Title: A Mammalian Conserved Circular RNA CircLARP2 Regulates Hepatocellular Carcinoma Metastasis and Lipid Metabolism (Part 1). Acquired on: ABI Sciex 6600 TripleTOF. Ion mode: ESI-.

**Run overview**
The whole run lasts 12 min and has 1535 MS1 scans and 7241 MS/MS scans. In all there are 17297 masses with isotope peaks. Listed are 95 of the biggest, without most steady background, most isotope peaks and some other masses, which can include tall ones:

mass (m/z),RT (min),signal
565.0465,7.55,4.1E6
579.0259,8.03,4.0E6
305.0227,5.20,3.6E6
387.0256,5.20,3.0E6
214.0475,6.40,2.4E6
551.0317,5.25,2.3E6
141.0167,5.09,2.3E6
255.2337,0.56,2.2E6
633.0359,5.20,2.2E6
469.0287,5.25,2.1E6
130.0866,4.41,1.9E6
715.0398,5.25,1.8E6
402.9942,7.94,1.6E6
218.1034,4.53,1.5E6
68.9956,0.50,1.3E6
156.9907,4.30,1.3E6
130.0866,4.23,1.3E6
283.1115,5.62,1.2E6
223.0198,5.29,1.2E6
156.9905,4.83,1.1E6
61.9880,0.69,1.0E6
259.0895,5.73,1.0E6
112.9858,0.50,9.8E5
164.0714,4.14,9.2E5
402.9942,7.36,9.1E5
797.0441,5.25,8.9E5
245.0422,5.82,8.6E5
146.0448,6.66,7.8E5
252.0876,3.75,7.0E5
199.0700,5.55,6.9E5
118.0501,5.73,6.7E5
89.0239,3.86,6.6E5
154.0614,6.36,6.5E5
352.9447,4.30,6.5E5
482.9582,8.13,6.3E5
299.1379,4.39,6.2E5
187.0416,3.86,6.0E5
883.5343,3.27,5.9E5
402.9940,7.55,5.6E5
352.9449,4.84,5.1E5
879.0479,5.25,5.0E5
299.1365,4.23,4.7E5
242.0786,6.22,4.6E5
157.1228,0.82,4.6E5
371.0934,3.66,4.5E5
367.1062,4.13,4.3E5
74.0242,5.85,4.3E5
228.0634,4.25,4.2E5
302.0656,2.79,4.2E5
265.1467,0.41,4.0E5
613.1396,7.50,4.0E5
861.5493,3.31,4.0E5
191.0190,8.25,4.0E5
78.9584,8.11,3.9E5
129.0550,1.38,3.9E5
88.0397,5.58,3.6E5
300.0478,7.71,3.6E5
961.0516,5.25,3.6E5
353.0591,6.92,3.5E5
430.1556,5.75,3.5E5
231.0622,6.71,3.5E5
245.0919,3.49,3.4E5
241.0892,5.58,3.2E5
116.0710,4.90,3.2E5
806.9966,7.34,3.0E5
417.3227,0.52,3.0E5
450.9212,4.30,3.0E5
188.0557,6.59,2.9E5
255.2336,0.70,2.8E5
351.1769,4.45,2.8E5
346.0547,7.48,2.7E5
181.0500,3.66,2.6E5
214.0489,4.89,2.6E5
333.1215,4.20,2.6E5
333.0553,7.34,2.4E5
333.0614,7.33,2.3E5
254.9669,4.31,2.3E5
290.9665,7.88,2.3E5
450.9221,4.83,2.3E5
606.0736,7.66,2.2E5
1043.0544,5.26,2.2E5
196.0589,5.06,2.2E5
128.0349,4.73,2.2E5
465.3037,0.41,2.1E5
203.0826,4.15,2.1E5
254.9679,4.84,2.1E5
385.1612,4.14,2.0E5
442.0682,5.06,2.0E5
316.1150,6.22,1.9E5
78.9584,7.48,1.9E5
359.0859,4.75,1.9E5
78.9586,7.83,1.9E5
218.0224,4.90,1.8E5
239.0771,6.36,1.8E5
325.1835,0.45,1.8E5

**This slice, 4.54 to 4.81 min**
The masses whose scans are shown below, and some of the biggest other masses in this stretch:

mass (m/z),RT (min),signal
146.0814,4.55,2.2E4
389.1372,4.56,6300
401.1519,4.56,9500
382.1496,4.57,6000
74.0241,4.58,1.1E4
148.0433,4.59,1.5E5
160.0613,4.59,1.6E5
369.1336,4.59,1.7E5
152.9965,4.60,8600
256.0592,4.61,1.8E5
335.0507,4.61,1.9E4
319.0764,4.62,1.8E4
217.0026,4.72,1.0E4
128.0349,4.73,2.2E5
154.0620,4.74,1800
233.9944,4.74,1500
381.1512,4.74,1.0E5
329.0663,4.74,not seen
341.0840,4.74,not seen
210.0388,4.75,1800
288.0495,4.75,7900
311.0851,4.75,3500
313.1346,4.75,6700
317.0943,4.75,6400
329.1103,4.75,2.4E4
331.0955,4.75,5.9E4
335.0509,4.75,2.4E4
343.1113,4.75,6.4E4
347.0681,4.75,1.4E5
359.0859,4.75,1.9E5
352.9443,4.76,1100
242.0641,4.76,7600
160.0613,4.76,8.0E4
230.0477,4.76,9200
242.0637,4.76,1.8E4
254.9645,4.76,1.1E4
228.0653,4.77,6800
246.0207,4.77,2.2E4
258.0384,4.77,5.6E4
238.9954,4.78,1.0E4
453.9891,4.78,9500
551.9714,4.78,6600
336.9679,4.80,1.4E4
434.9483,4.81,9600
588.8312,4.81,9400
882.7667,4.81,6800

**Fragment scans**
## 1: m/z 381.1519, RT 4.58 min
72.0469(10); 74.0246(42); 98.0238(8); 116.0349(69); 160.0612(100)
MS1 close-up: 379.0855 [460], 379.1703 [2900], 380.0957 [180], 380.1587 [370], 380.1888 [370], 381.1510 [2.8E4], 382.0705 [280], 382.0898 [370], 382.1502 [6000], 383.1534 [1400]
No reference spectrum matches. No confident formula. Fragments with one fitting formula: 116.0349 C4H6NO3-, 74.0246 C2H4NO2-. Possible markers: 74.0246 (glycinate).

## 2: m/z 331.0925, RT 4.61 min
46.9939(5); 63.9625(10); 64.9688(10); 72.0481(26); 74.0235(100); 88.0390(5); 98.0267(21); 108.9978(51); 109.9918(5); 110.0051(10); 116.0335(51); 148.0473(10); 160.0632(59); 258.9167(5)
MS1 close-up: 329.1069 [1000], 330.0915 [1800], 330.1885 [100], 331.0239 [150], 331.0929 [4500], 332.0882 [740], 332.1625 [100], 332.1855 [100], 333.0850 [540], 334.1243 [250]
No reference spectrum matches. No confident formula. Fragments with one fitting formula: 88.0390 C3H6NO2-, 74.0235 C2H4NO2-. Possible markers: 74.0235 (glycinate).

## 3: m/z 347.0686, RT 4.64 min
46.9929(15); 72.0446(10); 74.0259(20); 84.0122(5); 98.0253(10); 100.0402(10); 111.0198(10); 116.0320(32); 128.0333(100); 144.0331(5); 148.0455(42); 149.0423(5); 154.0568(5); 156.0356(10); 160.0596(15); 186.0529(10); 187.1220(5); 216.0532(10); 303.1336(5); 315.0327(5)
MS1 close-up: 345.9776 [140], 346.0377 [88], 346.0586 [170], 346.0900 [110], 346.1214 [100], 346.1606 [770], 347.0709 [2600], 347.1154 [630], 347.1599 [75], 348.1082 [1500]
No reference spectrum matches. No confident formula. Fragments with one fitting formula: 100.0402 C4H6NO2-, 98.0253 C4H4NO2-, 74.0259 C2H4NO2-, 72.0446 C3H6NO-. Possible markers: 74.0259 (glycinate).

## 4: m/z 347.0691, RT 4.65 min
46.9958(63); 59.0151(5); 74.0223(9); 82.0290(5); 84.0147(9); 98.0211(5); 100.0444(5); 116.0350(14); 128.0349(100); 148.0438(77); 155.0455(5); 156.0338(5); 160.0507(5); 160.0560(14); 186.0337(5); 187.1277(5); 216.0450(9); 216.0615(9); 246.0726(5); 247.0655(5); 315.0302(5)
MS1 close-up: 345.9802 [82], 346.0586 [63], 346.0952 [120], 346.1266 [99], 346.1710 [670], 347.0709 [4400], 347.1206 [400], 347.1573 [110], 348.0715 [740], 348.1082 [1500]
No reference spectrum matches. Tentative formulas, best first: C16H15N2O5S-, score 0.13. Fragments with one fitting formula: 128.0349 C5H6NO3-, 116.0350 C4H6NO3-.

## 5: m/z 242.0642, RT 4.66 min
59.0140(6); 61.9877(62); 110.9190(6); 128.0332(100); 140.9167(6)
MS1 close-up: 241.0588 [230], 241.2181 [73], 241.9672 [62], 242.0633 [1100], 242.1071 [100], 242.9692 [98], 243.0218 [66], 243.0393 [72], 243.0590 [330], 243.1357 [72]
Best ion formula, uncertain: C8H13NNaO6-. Another ion of the same compound would help confirm this. Confidence 0.64.
Assigned peaks: m/z 59.0140 C2H3O2-; m/z 128.0332 C3H7NNaO3-

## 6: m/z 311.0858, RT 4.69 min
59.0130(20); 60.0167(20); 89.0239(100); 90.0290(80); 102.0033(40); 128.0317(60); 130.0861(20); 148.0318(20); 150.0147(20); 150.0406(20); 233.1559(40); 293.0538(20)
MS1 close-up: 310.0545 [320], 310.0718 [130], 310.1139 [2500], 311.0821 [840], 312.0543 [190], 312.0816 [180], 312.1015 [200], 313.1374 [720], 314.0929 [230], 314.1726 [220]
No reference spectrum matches. No confident formula. Fragments with one fitting formula: 89.0239 C3H5O3-, 59.0130 C2H3O2-. Possible markers: 89.0239 (lactate).

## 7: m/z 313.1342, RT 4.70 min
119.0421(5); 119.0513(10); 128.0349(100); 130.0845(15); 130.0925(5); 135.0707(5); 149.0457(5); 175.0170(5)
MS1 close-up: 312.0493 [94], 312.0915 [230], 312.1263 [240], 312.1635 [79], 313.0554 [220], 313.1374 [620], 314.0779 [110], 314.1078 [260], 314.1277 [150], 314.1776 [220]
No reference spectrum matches. Tentative formulas, best first: C13H21N4O3S-, score 0.18. Fragments with one fitting formula: 128.0349 C5H6NO3-.

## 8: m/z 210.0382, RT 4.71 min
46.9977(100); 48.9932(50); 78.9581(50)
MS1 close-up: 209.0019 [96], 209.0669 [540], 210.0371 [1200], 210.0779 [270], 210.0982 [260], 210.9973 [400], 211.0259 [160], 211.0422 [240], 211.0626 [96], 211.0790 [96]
Best ion formula, uncertain: C7H9NNaO5-. Another ion of the same compound would help confirm this. Some main peaks are unassigned, so the spectrum may be mixed.

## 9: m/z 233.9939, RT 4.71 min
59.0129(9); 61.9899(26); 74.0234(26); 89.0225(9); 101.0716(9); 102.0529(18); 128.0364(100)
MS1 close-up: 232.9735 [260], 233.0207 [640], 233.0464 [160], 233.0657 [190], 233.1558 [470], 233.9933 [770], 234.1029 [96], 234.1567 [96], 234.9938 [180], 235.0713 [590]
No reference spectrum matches. No confident formula.

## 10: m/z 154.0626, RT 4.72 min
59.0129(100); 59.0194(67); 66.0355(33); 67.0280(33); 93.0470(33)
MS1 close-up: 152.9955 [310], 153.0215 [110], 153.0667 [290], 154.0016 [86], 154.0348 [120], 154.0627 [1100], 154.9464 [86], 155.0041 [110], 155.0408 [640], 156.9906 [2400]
Composition C6H8N3O2-; not identified further. Confidence 0.91.
Assigned peaks: m/z 59.0129 C2H3O2- (C4H5N3 lost); m/z 66.0355 C4H4N- (C2H4N2O2 lost); m/z 93.0470 C5H5N2- (CH3NO2 lost)

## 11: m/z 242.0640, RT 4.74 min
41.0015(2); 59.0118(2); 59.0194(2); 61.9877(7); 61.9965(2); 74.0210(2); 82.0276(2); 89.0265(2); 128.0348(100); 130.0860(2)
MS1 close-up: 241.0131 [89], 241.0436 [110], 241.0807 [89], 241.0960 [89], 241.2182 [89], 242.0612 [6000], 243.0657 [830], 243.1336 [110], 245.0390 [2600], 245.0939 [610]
Best ion formula, uncertain: C8H13NNaO6-. Another ion of the same compound would help confirm this. Confidence 0.61.
Assigned peaks: m/z 128.0348 C5H6NO3-

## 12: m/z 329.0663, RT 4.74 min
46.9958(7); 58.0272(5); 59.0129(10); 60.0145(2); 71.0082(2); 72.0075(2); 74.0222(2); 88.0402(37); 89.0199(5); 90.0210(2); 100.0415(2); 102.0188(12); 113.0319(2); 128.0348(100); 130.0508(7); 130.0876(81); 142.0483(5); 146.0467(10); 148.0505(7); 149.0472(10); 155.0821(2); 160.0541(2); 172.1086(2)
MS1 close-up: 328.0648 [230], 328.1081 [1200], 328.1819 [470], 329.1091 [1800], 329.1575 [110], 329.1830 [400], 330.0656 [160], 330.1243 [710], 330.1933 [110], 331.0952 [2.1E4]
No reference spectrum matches. No confident formula. Fragments with one fitting formula: 130.0508 C5H8NO3-, 128.0348 C5H6NO3-, 102.0188 C3H4NO3-, 88.0402 C3H6NO2-, 59.0129 C2H3O2-.

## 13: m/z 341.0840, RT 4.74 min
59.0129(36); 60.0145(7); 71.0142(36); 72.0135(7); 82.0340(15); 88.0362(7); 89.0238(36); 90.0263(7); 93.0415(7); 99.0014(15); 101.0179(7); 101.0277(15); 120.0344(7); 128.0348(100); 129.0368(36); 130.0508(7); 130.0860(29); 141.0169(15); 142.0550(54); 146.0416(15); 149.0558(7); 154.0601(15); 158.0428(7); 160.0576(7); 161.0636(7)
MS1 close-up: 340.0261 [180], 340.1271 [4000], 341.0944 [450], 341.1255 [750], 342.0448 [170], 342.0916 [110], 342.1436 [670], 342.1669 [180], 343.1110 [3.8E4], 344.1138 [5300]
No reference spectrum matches. No confident formula. Fragments with one fitting formula: 130.0508 C5H8NO3-, 128.0348 C5H6NO3-, 89.0238 C3H5O3-, 71.0142 C3H3O2-, 59.0129 C2H3O2-. Possible markers: 89.0238 (lactate).

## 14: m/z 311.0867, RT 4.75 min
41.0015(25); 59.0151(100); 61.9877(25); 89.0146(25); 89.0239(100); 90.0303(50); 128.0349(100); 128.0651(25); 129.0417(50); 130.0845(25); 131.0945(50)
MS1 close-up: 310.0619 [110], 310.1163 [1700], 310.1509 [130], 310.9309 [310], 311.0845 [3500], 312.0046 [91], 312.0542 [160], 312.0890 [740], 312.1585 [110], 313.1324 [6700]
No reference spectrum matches. No confident formula. Fragments with one fitting formula: 128.0349 C5H6NO3-, 89.0239 C3H5O3-. Possible markers: 89.0239 (lactate).

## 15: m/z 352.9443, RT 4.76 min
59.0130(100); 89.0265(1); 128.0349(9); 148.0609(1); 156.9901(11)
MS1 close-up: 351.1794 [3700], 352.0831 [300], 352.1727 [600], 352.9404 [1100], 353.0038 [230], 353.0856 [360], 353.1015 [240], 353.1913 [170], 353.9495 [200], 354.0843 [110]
Likely salt cluster ion: C6H12O10PK2-. Confidence 0.95.

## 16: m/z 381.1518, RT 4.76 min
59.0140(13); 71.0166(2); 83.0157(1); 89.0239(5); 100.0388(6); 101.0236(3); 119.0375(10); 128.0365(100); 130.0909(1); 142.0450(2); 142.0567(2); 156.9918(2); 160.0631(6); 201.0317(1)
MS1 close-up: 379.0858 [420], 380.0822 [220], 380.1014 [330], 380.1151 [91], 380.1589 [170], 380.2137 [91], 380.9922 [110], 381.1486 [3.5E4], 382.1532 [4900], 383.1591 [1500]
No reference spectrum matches. No confident formula. Fragments with one fitting formula: 89.0239 C3H5O3-, 59.0140 C2H3O2-.

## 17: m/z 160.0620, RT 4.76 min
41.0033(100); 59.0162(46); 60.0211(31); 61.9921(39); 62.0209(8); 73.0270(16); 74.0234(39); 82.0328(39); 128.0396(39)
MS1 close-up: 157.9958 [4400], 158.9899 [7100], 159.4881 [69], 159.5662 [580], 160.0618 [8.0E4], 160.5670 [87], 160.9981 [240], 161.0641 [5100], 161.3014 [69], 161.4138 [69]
[M-H]- of C6H11NO4; a weak lead is Glutamic acid gamma methyl ester, COC(=O)CCC(N)C(=O)O or something close to it. Some main peaks are unassigned, so the spectrum may be mixed.

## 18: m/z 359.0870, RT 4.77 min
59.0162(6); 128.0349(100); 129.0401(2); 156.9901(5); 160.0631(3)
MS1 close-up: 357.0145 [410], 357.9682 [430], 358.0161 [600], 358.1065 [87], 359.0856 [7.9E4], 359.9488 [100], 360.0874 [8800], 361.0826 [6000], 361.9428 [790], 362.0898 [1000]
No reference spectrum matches. Tentative formulas, best first: C17H15N2O7-, score 0.14. Fragments with one fitting formula: 128.0349 C5H6NO3-.

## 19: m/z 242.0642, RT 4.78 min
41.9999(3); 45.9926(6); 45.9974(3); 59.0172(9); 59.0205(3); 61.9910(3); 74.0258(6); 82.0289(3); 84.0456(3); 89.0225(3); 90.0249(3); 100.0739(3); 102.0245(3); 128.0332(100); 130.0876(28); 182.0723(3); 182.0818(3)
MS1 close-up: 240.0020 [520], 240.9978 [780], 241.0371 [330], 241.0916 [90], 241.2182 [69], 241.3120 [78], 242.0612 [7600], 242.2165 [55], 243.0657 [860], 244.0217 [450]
Best ion formula, uncertain: C8H13NNaO6-. Another ion of the same compound would help confirm this. Confidence 0.85.
Assigned peaks: m/z 74.0258 C2H4NO2-; m/z 128.0332 C3H7NNaO3-; m/z 130.0876 C6H12NO2-

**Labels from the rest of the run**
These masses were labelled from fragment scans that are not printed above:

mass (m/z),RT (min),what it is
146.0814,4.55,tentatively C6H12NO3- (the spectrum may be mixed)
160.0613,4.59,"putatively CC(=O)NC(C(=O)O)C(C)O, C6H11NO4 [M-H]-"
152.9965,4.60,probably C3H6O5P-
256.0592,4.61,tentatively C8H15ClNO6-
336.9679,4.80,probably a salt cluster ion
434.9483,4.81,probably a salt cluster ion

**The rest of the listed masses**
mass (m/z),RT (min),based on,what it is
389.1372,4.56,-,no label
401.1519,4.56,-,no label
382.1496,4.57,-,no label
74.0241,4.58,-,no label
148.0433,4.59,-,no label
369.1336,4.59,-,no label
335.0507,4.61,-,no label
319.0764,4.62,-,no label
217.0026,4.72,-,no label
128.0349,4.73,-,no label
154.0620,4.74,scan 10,C6H8N3O2-
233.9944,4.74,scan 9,no label
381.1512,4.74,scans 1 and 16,no label
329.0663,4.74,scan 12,no label
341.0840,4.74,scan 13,no label
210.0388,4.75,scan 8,tentatively C7H9NNaO5- (the spectrum may be mixed)
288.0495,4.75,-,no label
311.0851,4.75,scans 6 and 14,no label
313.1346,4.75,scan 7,no label
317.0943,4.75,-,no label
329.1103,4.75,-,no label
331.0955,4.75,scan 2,no label
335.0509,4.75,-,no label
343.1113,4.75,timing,probably [2M+Na-2H]- of the molecule that gives 160.0613 (tentatively Glutamic acid gamma methyl ester or an isomer)
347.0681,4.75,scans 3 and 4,no label
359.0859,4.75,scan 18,no label
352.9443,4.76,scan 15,probably a salt cluster ion
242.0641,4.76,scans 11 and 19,tentatively C8H13NNaO6-
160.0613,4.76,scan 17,"tentatively Glutamic acid gamma methyl ester or an isomer, C6H11NO4 [M-H]- (the spectrum may be mixed)"
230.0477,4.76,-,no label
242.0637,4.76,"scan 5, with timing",probably [M-H+CH3COONa]- of the molecule that gives 160.0613 (tentatively Glutamic acid gamma methyl ester or an isomer)
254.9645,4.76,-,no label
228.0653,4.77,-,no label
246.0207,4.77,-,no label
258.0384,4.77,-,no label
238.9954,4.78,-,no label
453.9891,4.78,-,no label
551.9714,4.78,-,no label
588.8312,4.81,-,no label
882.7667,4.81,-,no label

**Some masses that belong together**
- At 4.76 min, 3 masses probably come from one molecule, tentatively Glutamic acid gamma methyl ester or an isomer (C6H11NO4): 160.0613 [M-H]-, 242.0637 [M-H+CH3COONa]- and 343.1113 [2M+Na-2H]-.